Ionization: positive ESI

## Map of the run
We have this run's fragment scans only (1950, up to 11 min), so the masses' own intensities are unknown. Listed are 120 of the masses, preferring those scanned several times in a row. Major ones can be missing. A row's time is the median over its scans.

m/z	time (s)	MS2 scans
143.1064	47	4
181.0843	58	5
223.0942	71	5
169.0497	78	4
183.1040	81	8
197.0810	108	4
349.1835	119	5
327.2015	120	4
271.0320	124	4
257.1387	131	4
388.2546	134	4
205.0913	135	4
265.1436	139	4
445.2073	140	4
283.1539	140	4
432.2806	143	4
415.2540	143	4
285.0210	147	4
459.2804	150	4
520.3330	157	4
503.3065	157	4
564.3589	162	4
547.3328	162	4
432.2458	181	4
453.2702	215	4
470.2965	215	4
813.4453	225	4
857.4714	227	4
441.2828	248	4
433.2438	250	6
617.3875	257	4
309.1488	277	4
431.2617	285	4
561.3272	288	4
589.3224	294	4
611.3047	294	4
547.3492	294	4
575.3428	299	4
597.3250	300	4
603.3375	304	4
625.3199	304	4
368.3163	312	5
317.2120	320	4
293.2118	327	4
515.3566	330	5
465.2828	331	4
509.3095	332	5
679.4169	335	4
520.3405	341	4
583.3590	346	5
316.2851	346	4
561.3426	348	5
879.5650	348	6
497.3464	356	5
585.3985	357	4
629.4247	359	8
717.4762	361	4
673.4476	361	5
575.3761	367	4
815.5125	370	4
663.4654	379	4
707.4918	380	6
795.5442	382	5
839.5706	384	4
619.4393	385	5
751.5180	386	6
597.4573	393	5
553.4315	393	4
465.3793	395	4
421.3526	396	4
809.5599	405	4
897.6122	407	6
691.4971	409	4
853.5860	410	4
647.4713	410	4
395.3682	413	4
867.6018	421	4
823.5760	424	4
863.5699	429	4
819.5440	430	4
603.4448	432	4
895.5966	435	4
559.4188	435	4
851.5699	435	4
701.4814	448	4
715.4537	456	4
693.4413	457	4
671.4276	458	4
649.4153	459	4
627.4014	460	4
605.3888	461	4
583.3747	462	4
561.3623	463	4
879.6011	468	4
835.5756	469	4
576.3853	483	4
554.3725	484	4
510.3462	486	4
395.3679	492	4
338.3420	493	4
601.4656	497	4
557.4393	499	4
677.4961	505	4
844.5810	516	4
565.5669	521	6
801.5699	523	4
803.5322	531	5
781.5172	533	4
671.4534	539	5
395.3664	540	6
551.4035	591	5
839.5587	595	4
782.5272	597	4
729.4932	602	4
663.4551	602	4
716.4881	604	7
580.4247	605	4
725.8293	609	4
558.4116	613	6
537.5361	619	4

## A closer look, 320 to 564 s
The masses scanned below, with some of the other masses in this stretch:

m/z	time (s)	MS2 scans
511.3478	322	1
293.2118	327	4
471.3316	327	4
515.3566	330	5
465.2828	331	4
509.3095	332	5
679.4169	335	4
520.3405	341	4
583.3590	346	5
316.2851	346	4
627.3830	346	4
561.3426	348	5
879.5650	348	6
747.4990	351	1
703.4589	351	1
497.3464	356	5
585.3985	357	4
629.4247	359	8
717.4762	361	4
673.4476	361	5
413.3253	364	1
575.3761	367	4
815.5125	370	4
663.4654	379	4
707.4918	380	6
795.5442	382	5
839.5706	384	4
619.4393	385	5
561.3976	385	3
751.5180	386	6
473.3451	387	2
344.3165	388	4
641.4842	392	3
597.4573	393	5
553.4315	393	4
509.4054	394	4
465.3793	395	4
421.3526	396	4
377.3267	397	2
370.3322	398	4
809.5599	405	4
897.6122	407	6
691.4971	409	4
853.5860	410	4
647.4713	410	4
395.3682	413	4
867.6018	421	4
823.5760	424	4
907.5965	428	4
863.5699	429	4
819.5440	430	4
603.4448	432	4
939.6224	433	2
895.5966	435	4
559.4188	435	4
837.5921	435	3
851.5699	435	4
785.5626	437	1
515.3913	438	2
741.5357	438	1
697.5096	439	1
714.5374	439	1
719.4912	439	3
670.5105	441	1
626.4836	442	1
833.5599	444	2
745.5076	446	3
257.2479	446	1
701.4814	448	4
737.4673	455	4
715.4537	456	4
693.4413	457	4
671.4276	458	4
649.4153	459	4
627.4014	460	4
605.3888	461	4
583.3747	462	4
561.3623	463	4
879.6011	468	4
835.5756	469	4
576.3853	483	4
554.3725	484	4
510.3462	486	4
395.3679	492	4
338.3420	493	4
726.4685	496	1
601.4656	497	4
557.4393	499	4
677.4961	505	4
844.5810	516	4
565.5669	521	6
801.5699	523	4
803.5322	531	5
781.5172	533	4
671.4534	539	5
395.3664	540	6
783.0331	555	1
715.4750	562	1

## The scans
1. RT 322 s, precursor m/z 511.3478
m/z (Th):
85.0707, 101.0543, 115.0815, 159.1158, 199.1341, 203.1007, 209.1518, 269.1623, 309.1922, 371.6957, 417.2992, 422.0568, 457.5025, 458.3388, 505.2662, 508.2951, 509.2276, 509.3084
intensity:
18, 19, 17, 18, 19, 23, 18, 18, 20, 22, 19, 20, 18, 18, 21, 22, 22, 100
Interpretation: Unassigned.

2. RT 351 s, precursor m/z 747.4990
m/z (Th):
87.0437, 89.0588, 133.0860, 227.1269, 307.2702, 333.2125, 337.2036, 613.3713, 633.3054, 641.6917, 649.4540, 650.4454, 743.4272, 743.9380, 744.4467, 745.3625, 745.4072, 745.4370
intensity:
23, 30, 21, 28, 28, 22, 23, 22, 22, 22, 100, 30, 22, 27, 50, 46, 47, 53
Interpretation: Low-mass fragments fit 133.0860 C6H13O3+, 89.0588 C4H9O2+, 87.0437 C4H7O2+. Commonly read as 133.0860 (polyethylene glycol unit), 89.0588 (polyethylene glycol unit), though other structures fit.

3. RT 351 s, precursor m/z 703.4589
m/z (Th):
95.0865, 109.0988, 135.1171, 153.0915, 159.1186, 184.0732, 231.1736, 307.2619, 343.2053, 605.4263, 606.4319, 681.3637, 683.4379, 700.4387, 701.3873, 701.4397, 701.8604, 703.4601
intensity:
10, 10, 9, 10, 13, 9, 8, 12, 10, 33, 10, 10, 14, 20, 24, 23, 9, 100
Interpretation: Low-mass fragments fit 135.1171 C10H15+.

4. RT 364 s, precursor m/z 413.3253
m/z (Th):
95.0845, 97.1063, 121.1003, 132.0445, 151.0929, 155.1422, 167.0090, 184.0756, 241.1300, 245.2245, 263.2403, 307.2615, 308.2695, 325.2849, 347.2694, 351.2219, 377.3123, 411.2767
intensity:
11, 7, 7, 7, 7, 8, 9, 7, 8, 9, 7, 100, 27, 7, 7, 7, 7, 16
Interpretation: Best ion formula, uncertain: C24H45O5+.
Candidates for C24H44O5 [M+H]+, with the chance of each:
- 0.35 CCCCCC=CCC=CCCCCCCCC(=O)OCCOCCOCCO
- 0.65 none of these
Fragment ions:
- 95.0845 C7H11+
- 121.1003 C9H13+
- 155.1422 C10H19O+
- 307.2615 C20H35O2+

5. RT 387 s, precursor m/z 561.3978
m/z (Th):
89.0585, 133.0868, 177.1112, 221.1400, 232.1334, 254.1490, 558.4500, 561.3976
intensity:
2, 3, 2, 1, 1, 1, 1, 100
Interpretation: Best ion formula, uncertain: C28H58NaO9+. A better scan would help confirm this.

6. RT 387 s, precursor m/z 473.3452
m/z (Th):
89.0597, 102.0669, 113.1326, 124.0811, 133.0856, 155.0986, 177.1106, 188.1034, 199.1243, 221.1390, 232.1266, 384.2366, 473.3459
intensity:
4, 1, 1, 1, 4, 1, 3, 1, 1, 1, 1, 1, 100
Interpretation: [M+Na]+ of C24H50O7; a weak lead is Hexaethylene glycol monododecyl ether, CCCCCCCCCCCCOCCOCCOCCOCCOCCOCCO or something close to it.
Fragment ions:
- 113.1326 C8H17+
- 473.3459 precursor

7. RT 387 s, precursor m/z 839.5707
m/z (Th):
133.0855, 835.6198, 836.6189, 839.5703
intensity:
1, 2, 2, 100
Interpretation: Best ion formula, uncertain: C41H84NaO15+. This ion alone may not settle the call.

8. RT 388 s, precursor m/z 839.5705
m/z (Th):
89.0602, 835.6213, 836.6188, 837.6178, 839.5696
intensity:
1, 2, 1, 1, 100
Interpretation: Best ion formula, uncertain: C41H84NaO15+. This ion alone may not settle the call.

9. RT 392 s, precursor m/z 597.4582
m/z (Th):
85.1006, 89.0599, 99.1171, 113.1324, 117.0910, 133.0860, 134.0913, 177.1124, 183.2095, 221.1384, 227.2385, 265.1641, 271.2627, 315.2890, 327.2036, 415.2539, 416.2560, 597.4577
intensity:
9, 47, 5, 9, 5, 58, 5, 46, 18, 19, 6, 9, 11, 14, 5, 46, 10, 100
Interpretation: C31H65O10+; most likely C31H64O10 as [M+H]+. No structure assigned. Class: Organooxygen compounds.
Candidates for C31H64O10 [M+H]+, with the chance of each:
- 0.35 CCCCCCCCCCCCCOCCOCCOCCOCCOCCOCCOCCOCCOCCO
- 0.04 CCCCCCCCCCC(C)COCCOCCOCCOCCOCCOCCOCCOCCOCCO
- 0.04 CC(C)CCCCCCCCCCOCCOCCOCCOCCOCCOCCOCCOCCOCCO
- 0.03 CCCCCCCC(CCCCC)OCCOCCOCCOCCOCCOCCOCCOCCOCCO
- 0.54 none of these
Fragment ions:
- 85.1006 C6H13+
- 89.0599 C4H9O2+
- 99.1171 C7H15+
- 113.1324 C8H17+
- 117.0910 C6H13O2+
- 133.0860 C6H13O3+
- 177.1124 C8H17O4+
- 183.2095 C13H27+
- 221.1384 C10H21O5+
- 265.1641 C12H25O6+
- 271.2627 C17H35O2+
- 315.2890 C19H39O3+
- 415.2539 C18H39O10+
- 597.4577 precursor

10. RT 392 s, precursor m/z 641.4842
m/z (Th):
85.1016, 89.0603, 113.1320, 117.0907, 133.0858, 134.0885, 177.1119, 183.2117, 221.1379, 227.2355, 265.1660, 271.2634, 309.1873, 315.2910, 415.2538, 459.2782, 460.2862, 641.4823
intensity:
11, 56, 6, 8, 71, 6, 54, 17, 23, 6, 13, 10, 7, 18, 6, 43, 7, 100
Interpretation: [M+H]+ of C33H68O11; a weak lead is C13-Alcohol-10-ethoxylate, CCCCCCCCCCCCCOCCOCCOCCOCCOCCOCCOCCOCCOCCOCCO or something close to it. Class: Organooxygen compounds.
Candidates for C33H68O11 [M+H]+, with the chance of each:
- 0.34 C13-Alcohol-10-ethoxylate, CCCCCCCCCCCCCOCCOCCOCCOCCOCCOCCOCCOCCOCCOCCO
- 0.03 CC(C)CCCCCCCCCCOCCOCCOCCOCCOCCOCCOCCOCCOCCOCCO
- 0.63 none of these
Fragment ions:
- 85.1016 C6H13+
- 89.0603 C4H9O2+
- 113.1320 C8H17+
- 117.0907 C6H13O2+
- 133.0858 C6H13O3+
- 177.1119 C8H17O4+
- 221.1379 C10H21O5+
- 271.2634 C17H35O2+
- 415.2538 C18H39O10+
- 459.2782 C20H43O11+
- 641.4823 precursor

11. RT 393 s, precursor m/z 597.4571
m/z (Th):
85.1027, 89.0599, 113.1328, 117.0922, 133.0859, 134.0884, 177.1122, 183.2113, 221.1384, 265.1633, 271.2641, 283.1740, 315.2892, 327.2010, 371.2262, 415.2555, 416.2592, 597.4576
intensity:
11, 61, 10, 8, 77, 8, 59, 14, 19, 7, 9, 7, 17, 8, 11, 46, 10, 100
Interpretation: C31H65O10+; most likely C31H64O10 as [M+H]+. No structure assigned. Class: Organooxygen compounds.
Candidates for C31H64O10 [M+H]+, with the chance of each:
- 0.35 CCCCCCCCCCCCCOCCOCCOCCOCCOCCOCCOCCOCCOCCO
- 0.04 CCCCCCCCCCC(C)COCCOCCOCCOCCOCCOCCOCCOCCOCCO
- 0.04 CC(C)CCCCCCCCCCOCCOCCOCCOCCOCCOCCOCCOCCOCCO
- 0.03 CCCCCCCC(CCCCC)OCCOCCOCCOCCOCCOCCOCCOCCOCCO
- 0.54 none of these
Fragment ions:
- 89.0599 C4H9O2+
- 113.1328 C8H17+
- 133.0859 C6H13O3+
- 177.1122 C8H17O4+
- 183.2113 C13H27+
- 221.1384 C10H21O5+
- 265.1633 C12H25O6+
- 283.1740 C12H27O7+
- 315.2892 C19H39O3+
- 327.2010 C14H31O8+
- 371.2262 C16H35O9+
- 597.4576 precursor

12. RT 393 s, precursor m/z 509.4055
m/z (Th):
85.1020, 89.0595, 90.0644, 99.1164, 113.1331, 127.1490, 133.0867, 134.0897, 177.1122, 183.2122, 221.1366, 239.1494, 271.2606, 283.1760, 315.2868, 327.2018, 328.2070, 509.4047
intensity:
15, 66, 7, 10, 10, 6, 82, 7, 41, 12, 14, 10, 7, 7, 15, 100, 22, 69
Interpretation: Best ion formula, uncertain: C27H57O8+. A better scan would help confirm this.
Fragment ions:
- 99.1164 C7H15+
- 113.1331 C8H17+
- 239.1494 C10H23O6+
- 327.2018 C14H31O8+
- 509.4047 precursor

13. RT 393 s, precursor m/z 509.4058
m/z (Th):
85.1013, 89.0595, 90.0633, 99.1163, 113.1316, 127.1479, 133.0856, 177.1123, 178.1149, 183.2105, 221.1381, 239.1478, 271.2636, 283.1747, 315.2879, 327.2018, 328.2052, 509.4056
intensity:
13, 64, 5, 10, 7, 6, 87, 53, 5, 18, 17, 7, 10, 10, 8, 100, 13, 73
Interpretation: C27H57O8+; most likely C27H56O8 as [M+H]+. No structure assigned.
Candidates for C27H56O8 [M+H]+, with the chance of each:
- 0.27 CCCCCCCCCCCCCOCCOCCOCCOCCOCCOCCOCCO
- 0.11 CC(C)CCCCCCCCCCOCCOCCOCCOCCOCCOCCOCCO
- 0.62 none of these
Fragment ions:
- 85.1013 C6H13+
- 99.1163 C7H15+
- 113.1316 C8H17+
- 127.1479 C9H19+
- 183.2105 C13H27+
- 239.1478 C10H23O6+
- 271.2636 C17H35O2+
- 283.1747 C12H27O7+
- 315.2879 C19H39O3+
- 327.2018 C14H31O8+
- 509.4056 precursor

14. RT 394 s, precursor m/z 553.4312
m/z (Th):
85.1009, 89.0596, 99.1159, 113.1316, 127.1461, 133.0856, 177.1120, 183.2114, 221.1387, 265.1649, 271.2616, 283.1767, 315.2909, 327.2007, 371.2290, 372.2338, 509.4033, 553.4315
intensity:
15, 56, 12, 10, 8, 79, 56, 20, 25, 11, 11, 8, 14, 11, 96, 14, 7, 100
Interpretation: C29H61O9+; most likely C29H60O9 as [M+H]+. No structure assigned. Class: Organooxygen compounds.
Candidates for C29H60O9 [M+H]+, with the chance of each:
- 0.36 CCCCCCCCCCCCCOCCOCCOCCOCCOCCOCCOCCOCCO
- 0.05 CC(C)CCCCCCCCCCOCCOCCOCCOCCOCCOCCOCCOCCO
- 0.59 none of these
Fragment ions:
- 85.1009 C6H13+
- 89.0596 C4H9O2+
- 99.1159 C7H15+
- 113.1316 C8H17+
- 133.0856 C6H13O3+
- 177.1120 C8H17O4+
- 221.1387 C10H21O5+
- 265.1649 C12H25O6+
- 271.2616 C17H35O2+
- 327.2007 C14H31O8+
- 509.4033 C27H57O8+
- 553.4315 precursor

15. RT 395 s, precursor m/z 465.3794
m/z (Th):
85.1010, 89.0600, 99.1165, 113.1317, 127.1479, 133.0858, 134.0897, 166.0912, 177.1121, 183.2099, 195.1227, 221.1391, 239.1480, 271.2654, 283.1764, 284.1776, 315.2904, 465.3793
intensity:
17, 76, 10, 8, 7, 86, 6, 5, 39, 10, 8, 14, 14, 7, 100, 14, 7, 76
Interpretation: C25H53O7+; most likely C25H52O7 as [M+H]+. No structure assigned.
Candidates for C25H52O7 [M+H]+, with the chance of each:
- 0.34 CCCCCCCCCCCCCOCCOCCOCCOCCOCCOCCO
- 0.13 CC(C)CCCCCCCCCCOCCOCCOCCOCCOCCOCCO
- 0.53 none of these
Fragment ions:
- 85.1010 C6H13+
- 99.1165 C7H15+
- 113.1317 C8H17+
- 127.1479 C9H19+
- 183.2099 C13H27+
- 195.1227 C8H19O5+
- 239.1480 C10H23O6+
- 465.3793 precursor

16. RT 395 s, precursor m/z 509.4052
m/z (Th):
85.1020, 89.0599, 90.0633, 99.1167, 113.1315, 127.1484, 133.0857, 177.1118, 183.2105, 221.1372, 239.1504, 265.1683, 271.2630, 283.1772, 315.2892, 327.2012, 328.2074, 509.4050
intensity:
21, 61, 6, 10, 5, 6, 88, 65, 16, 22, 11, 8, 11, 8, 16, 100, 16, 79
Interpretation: C27H57O8+; most likely C27H56O8 as [M+H]+. No structure assigned.
Candidates for C27H56O8 [M+H]+, with the chance of each:
- 0.27 CCCCCCCCCCCCCOCCOCCOCCOCCOCCOCCOCCO
- 0.11 CC(C)CCCCCCCCCCOCCOCCOCCOCCOCCOCCOCCO
- 0.62 none of these
Fragment ions:
- 85.1020 C6H13+
- 99.1167 C7H15+
- 113.1315 C8H17+
- 127.1484 C9H19+
- 183.2105 C13H27+
- 271.2630 C17H35O2+
- 315.2892 C19H39O3+
- 327.2012 C14H31O8+
- 509.4050 precursor

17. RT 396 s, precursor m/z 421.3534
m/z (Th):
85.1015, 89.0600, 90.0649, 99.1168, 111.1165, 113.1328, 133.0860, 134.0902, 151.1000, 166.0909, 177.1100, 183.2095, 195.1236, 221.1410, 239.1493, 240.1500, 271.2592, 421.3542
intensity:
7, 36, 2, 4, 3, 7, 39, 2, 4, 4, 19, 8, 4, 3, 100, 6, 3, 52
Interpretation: Low-mass fragments fit 133.0860 C6H13O3+, 113.1328 C8H17+, 89.0600 C4H9O2+, 85.1015 C6H13+. Commonly read as 133.0860 (polyethylene glycol unit), 89.0600 (polyethylene glycol unit), though other structures fit. Ranked ion formulas (unconfirmed): C23H49O6+, score 0.31.

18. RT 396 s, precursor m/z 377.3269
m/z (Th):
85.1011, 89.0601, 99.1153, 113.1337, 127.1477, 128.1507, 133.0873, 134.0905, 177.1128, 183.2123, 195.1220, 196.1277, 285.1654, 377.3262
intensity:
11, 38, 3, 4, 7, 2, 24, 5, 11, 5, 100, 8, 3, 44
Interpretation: C21H45O5+; most likely C21H44O5 as [M+H]+. No structure assigned. A better scan would help confirm this.
Candidates for C21H44O5 [M+H]+, with the chance of each:
- 0.28 2-[2-[2-(2-tridecoxyethoxy)ethoxy]ethoxy]ethanol, CCCCCCCCCCCCCOCCOCCOCCOCCO
- 0.03 1-[2-[2-[2-(2-pentoxyethoxy)ethoxy]ethoxy]ethoxy]octane, CCCCCCCCOCCOCCOCCOCCOCCCCC
- 0.03 1-[2-[2-[2-(2-hexoxyethoxy)ethoxy]ethoxy]ethoxy]heptane, CCCCCCCOCCOCCOCCOCCOCCCCCC
- 0.66 none of these
Fragment ions:
- 85.1011 C6H13+
- 127.1477 C9H19+
- 195.1220 C8H19O5+
- 377.3262 precursor

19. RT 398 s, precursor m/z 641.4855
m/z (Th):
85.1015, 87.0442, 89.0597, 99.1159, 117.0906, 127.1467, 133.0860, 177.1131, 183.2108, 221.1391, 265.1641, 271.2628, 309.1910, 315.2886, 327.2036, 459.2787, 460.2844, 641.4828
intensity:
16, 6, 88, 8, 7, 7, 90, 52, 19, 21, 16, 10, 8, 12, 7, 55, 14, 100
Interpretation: [M+H]+ of C33H68O11; a weak lead is C13-Alcohol-10-ethoxylate, CCCCCCCCCCCCCOCCOCCOCCOCCOCCOCCOCCOCCOCCOCCO or something close to it. Class: Organooxygen compounds.
Candidates for C33H68O11 [M+H]+, with the chance of each:
- 0.34 C13-Alcohol-10-ethoxylate, CCCCCCCCCCCCCOCCOCCOCCOCCOCCOCCOCCOCCOCCOCCO
- 0.03 CC(C)CCCCCCCCCCOCCOCCOCCOCCOCCOCCOCCOCCOCCOCCO
- 0.63 none of these
Fragment ions:
- 85.1015 C6H13+
- 87.0442 C4H7O2+
- 89.0597 C4H9O2+
- 99.1159 C7H15+
- 117.0906 C6H13O2+
- 133.0860 C6H13O3+
- 183.2108 C13H27+
- 265.1641 C12H25O6+
- 271.2628 C17H35O2+
- 309.1910 C14H29O7+
- 315.2886 C19H39O3+
- 459.2787 C20H43O11+
- 641.4828 precursor

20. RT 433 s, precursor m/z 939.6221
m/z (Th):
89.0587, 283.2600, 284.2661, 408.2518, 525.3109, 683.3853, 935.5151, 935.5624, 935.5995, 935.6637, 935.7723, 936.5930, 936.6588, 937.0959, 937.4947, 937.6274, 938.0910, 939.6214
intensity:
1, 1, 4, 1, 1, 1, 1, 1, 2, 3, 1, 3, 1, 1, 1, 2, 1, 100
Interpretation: Best ion formula, uncertain: C46H92NaO17+. A better scan would help confirm this.

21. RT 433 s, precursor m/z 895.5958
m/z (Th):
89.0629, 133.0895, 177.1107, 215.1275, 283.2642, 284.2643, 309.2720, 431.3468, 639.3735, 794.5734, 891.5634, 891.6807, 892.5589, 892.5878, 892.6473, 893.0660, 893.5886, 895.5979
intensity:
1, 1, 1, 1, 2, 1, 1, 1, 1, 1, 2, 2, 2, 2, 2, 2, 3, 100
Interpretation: Best ion formula, uncertain: C44H88NaO16+. This ion alone may not settle the call.

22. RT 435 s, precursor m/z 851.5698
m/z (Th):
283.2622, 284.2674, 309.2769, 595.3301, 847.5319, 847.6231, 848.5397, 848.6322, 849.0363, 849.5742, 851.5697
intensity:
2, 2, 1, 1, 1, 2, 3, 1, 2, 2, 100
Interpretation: Best ion formula, uncertain: C42H84NaO15+. This ion alone may not settle the call.

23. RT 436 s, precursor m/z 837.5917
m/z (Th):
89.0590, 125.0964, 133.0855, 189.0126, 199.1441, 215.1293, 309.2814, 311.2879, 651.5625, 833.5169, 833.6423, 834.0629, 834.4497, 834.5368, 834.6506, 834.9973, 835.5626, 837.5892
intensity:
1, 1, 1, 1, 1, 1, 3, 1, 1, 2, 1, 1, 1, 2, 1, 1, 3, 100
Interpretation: Low-mass fragments fit 133.0855 C6H13O3+, 125.0964 C8H13O+, 89.0590 C4H9O2+. Commonly read as 133.0855 (polyethylene glycol unit), 89.0590 (polyethylene glycol unit), though other structures fit.

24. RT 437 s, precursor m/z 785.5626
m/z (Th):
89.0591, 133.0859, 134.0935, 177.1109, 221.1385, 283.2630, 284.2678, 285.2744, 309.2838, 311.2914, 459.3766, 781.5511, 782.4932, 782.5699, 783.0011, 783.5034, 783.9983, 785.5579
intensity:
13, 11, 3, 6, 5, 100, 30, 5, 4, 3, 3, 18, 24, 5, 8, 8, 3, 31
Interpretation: Best ion formula, uncertain: C40H81O14+. This ion alone may not settle the call.
Fragment ions:
- 89.0591 C4H9O2+
- 133.0859 C6H13O3+
- 177.1109 C8H17O4+
- 221.1385 C10H21O5+
- 283.2630 C18H35O2+
- 785.5579 precursor

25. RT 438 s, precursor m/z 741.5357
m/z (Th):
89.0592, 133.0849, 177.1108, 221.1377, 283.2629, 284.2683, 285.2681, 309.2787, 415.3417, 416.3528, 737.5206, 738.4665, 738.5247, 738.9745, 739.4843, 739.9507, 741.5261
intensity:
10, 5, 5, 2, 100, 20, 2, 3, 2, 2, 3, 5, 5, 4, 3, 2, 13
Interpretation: [M+H]+ of C38H76O13; a weak lead is CCCCCCCCCCCCCCCC(=O)OCCOCCOCCOCCOCCOCCOCCOCCOCCOCCOCCO or something close to it.
Fragment ions:
- 89.0592 C4H9O2+
- 133.0849 C6H13O3+
- 283.2629 C18H35O2+
- 741.5261 precursor

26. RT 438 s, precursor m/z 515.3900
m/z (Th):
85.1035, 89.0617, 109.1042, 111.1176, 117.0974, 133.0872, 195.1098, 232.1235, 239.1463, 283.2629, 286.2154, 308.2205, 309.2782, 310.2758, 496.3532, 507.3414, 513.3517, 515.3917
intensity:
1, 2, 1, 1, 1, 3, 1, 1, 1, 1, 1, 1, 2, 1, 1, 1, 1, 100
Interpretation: Best ion formula, uncertain: C27H56NaO7+. A better scan would help confirm this.

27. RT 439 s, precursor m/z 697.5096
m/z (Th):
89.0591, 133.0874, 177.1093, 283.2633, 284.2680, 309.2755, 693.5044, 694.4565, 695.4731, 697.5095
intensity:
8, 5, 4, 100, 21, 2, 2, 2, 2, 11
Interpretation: Best ion formula, uncertain: C36H73O12+. This ion alone may not settle the call.
Fragment ions:
- 89.0591 C4H9O2+
- 283.2633 C18H35O2+
- 697.5095 precursor

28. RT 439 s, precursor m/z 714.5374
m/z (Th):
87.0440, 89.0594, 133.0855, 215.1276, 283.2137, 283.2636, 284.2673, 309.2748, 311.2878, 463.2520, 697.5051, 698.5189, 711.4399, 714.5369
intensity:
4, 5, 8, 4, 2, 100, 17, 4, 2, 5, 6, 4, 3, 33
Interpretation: [M+NH4]+ of C36H72O12; probably CCCCCCCCCCCCCCCC(=O)OCCOCCOCCOCCOCCOCCOCCOCCOCCOCCO or a near isomer. Class: Fatty Acyls.
Fragment ions:
- 89.0594 C4H9O2+
- 133.0855 C6H13O3+
- 215.1276 C11H19O4+
- 283.2636 C18H35O2+
- 697.5051 C36H73O12+
- 714.5369 precursor

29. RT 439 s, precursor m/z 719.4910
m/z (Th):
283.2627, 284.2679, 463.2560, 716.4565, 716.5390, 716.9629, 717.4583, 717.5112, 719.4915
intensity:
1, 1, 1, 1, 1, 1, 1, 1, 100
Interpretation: Appears at about the same time as scan 28, and the two masses fit one molecule, C36H72O12, as [M+NH4]+ there and [M+Na]+ here. That would make the ion C36H72NaO12+.

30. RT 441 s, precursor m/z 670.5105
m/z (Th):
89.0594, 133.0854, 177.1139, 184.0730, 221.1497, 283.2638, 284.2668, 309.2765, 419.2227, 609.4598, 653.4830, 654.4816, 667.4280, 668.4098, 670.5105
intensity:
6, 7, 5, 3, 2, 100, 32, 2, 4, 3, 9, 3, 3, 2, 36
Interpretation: [M+NH4]+ of C34H68O11; a weak lead is CCCCCCCCCCCCCCCC(=O)OCCOCCOCCOCCOCCOCCOCCOCCOCCO or something close to it. Class: Fatty Acyls.
Fragment ions:
- 89.0594 C4H9O2+
- 133.0854 C6H13O3+
- 283.2638 C18H35O2+
- 653.4830 C34H69O11+
- 670.5105 precursor

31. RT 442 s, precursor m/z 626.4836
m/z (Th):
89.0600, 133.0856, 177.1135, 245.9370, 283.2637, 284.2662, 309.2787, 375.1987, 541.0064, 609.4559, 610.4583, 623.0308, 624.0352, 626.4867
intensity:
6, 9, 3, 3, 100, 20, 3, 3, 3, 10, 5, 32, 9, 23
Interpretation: [M+NH4]+ of C32H64O10; a weak lead is CCCCCCCCCCCCCCCC(=O)OCCOCCOCCOCCOCCOCCOCCOCCO or something close to it. Class: Fatty Acyls.
Fragment ions:
- 89.0600 C4H9O2+
- 133.0856 C6H13O3+
- 283.2637 C18H35O2+
- 609.4559 C32H65O10+
- 626.4867 precursor

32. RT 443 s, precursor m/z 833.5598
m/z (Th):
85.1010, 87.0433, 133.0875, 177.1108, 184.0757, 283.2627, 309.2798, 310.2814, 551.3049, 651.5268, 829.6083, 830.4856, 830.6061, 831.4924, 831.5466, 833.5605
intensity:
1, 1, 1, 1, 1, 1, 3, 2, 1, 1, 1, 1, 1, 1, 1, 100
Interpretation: Low-mass fragments fit 87.0433 C4H7O2+, 85.1010 C6H13+.

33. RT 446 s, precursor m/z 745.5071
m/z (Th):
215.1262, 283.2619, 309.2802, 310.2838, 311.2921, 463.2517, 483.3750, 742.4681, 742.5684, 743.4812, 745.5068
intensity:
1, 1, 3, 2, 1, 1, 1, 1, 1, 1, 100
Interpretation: Best ion formula, uncertain: C38H74NaO12+. A better scan would help confirm this.

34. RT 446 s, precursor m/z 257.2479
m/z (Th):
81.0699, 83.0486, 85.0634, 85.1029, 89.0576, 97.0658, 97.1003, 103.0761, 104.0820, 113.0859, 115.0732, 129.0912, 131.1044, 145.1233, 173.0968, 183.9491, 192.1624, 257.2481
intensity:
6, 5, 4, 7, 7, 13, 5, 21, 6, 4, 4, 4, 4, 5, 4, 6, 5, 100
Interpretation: The ion is C16H33O2+.

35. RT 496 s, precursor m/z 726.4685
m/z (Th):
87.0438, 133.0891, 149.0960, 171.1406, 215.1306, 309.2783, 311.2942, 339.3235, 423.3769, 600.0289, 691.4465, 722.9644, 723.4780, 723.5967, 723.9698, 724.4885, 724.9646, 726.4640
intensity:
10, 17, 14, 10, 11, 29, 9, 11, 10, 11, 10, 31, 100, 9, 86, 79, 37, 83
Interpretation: Low-mass fragments fit 149.0960 C10H13O+, 87.0438 C4H7O2+.

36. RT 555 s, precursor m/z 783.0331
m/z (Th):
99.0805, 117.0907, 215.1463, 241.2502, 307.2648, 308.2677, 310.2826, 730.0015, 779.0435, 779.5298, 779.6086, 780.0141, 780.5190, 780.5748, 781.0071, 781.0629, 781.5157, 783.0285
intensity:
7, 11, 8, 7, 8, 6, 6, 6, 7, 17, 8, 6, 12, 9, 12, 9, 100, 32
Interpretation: Low-mass fragments fit 117.0907 C6H13O2+, 99.0805 C6H11O+.

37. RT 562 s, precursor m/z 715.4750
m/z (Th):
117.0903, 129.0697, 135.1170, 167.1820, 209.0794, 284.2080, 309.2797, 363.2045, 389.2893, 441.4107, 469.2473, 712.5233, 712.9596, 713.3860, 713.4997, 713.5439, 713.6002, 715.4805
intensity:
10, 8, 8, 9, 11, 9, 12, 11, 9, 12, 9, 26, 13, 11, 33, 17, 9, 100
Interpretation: Low-mass fragments fit 135.1170 C10H15+, 129.0697 C10H9+.

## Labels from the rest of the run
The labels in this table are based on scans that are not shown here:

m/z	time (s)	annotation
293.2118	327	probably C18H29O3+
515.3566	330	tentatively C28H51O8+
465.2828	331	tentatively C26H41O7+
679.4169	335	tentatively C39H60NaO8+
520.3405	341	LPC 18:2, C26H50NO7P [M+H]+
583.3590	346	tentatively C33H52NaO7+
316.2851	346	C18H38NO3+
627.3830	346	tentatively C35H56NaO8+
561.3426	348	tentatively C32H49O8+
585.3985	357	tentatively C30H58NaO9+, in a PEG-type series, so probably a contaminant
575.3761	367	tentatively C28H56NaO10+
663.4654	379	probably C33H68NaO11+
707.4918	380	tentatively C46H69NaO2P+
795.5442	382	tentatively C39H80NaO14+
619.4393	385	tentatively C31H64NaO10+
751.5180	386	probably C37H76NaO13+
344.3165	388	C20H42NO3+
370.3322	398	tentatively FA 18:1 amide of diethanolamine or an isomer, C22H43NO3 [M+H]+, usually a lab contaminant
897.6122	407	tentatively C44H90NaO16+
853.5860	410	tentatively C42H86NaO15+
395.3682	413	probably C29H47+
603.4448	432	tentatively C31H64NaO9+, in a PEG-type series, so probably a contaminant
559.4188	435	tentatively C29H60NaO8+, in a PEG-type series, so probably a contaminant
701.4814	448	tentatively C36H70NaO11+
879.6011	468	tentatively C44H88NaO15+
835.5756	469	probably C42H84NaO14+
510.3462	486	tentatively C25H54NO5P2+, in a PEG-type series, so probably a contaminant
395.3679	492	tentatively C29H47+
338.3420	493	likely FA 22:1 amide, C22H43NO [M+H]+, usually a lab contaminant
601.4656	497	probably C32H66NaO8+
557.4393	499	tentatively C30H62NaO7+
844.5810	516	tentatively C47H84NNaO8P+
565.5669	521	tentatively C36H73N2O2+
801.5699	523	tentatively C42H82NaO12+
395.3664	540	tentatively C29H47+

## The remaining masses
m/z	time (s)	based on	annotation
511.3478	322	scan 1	not assigned
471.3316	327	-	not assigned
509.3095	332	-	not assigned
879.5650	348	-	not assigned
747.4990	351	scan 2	not assigned
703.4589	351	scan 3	not assigned
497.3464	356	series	probably an ethoxylated polymer, one of a series 44.026 Da apart in neutral mass
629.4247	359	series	probably an ethoxylated polymer, one of a series 44.026 Da apart in neutral mass
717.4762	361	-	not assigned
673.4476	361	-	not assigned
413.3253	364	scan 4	tentatively C24H45O5+
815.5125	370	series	probably an ethoxylated polymer, one of a series 44.026 Da apart in neutral mass
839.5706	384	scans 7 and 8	tentatively C41H84NaO15+
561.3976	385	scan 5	tentatively C28H58NaO9+, in a PEG-type series, so probably a contaminant
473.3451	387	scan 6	tentatively Hexaethylene glycol monododecyl ether or an isomer, C24H50O7 [M+Na]+, usually a lab contaminant
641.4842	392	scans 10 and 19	tentatively C13-Alcohol-10-ethoxylate or an isomer, C33H68O11 [M+H]+, usually a lab contaminant
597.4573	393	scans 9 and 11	probably C31H64O10 [M+H]+, in a PEG-type series, so probably a contaminant
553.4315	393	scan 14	probably C29H60O9 [M+H]+, in a PEG-type series, so probably a contaminant
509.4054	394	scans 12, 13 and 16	probably C27H56O8 [M+H]+, in a PEG-type series, so probably a contaminant
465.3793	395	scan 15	probably C25H52O7 [M+H]+, in a PEG-type series, so probably a contaminant
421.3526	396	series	probably an ethoxylated polymer, one of a series 44.026 Da apart in neutral mass
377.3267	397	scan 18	probably C21H44O5 [M+H]+, in a PEG-type series, so probably a contaminant
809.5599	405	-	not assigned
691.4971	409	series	probably an ethoxylated polymer, one of a series 44.026 Da apart in neutral mass
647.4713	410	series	probably an ethoxylated polymer, one of a series 44.026 Da apart in neutral mass
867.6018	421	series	probably an ethoxylated polymer, one of a series 44.026 Da apart in neutral mass
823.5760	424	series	probably an ethoxylated polymer, one of a series 44.026 Da apart in neutral mass
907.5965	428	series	probably an ethoxylated polymer, one of a series 44.026 Da apart in neutral mass
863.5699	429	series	probably an ethoxylated polymer, one of a series 44.026 Da apart in neutral mass
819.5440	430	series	probably an ethoxylated polymer, one of a series 44.026 Da apart in neutral mass
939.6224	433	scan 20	tentatively C46H92NaO17+
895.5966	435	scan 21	tentatively C44H88NaO16+
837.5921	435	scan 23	not assigned
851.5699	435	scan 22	tentatively C42H84NaO15+
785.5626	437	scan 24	tentatively C40H81O14+
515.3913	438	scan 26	tentatively C27H56NaO7+, in a PEG-type series, so probably a contaminant
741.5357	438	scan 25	tentatively CCCCCCCCCCCCCCCC(=O)OCCOCCOCCOCCOCCOCCOCCOCCOCCOCCOCCO or an isomer, C38H76O13 [M+H]+, usually a lab contaminant
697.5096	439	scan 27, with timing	probably [M+H]+ of the molecule that gives 714.5374 (C36H72O12), usually a lab contaminant
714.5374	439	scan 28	likely CCCCCCCCCCCCCCCC(=O)OCCOCCOCCOCCOCCOCCOCCOCCOCCOCCO or an isomer, C36H72O12 [M+NH4]+, usually a lab contaminant
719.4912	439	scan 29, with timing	probably [M+Na]+ of the molecule that gives 714.5374 (C36H72O12), usually a lab contaminant
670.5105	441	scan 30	tentatively CCCCCCCCCCCCCCCC(=O)OCCOCCOCCOCCOCCOCCOCCOCCOCCO or an isomer, C34H68O11 [M+NH4]+, usually a lab contaminant
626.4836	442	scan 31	tentatively CCCCCCCCCCCCCCCC(=O)OCCOCCOCCOCCOCCOCCOCCOCCO or an isomer, C32H64O10 [M+NH4]+, usually a lab contaminant
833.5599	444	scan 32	not assigned
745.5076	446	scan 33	tentatively C38H74NaO12+
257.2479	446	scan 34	probably C16H33O2+
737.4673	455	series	probably an ethoxylated polymer, one of a series 44.026 Da apart in neutral mass
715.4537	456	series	probably an ethoxylated polymer, one of a series 44.026 Da apart in neutral mass
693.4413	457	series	probably an ethoxylated polymer, one of a series 44.026 Da apart in neutral mass
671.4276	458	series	probably an ethoxylated polymer, one of a series 44.026 Da apart in neutral mass
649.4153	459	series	probably an ethoxylated polymer, one of a series 44.026 Da apart in neutral mass
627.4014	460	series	probably an ethoxylated polymer, one of a series 44.026 Da apart in neutral mass
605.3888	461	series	probably an ethoxylated polymer, one of a series 44.026 Da apart in neutral mass
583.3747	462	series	probably an ethoxylated polymer, one of a series 44.026 Da apart in neutral mass
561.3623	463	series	probably an ethoxylated polymer, one of a series 44.026 Da apart in neutral mass
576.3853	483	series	probably an ethoxylated polymer, one of a series 44.026 Da apart in neutral mass
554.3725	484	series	probably an ethoxylated polymer, one of a series 44.026 Da apart in neutral mass
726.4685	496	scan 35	not assigned
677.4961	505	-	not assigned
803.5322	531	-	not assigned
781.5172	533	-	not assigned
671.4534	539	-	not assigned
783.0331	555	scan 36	not assigned
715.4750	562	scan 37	not assigned

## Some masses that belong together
- At 439 s, 3 masses probably come from one molecule, likely CCCCCCCCCCCCCCCC(=O)OCCOCCOCCOCCOCCOCCOCCOCCOCCOCCO or an isomer (C36H72O12), usually a lab contaminant: 714.5374 [M+NH4]+, 697.5096 [M+H]+ and 719.4912 [M+Na]+.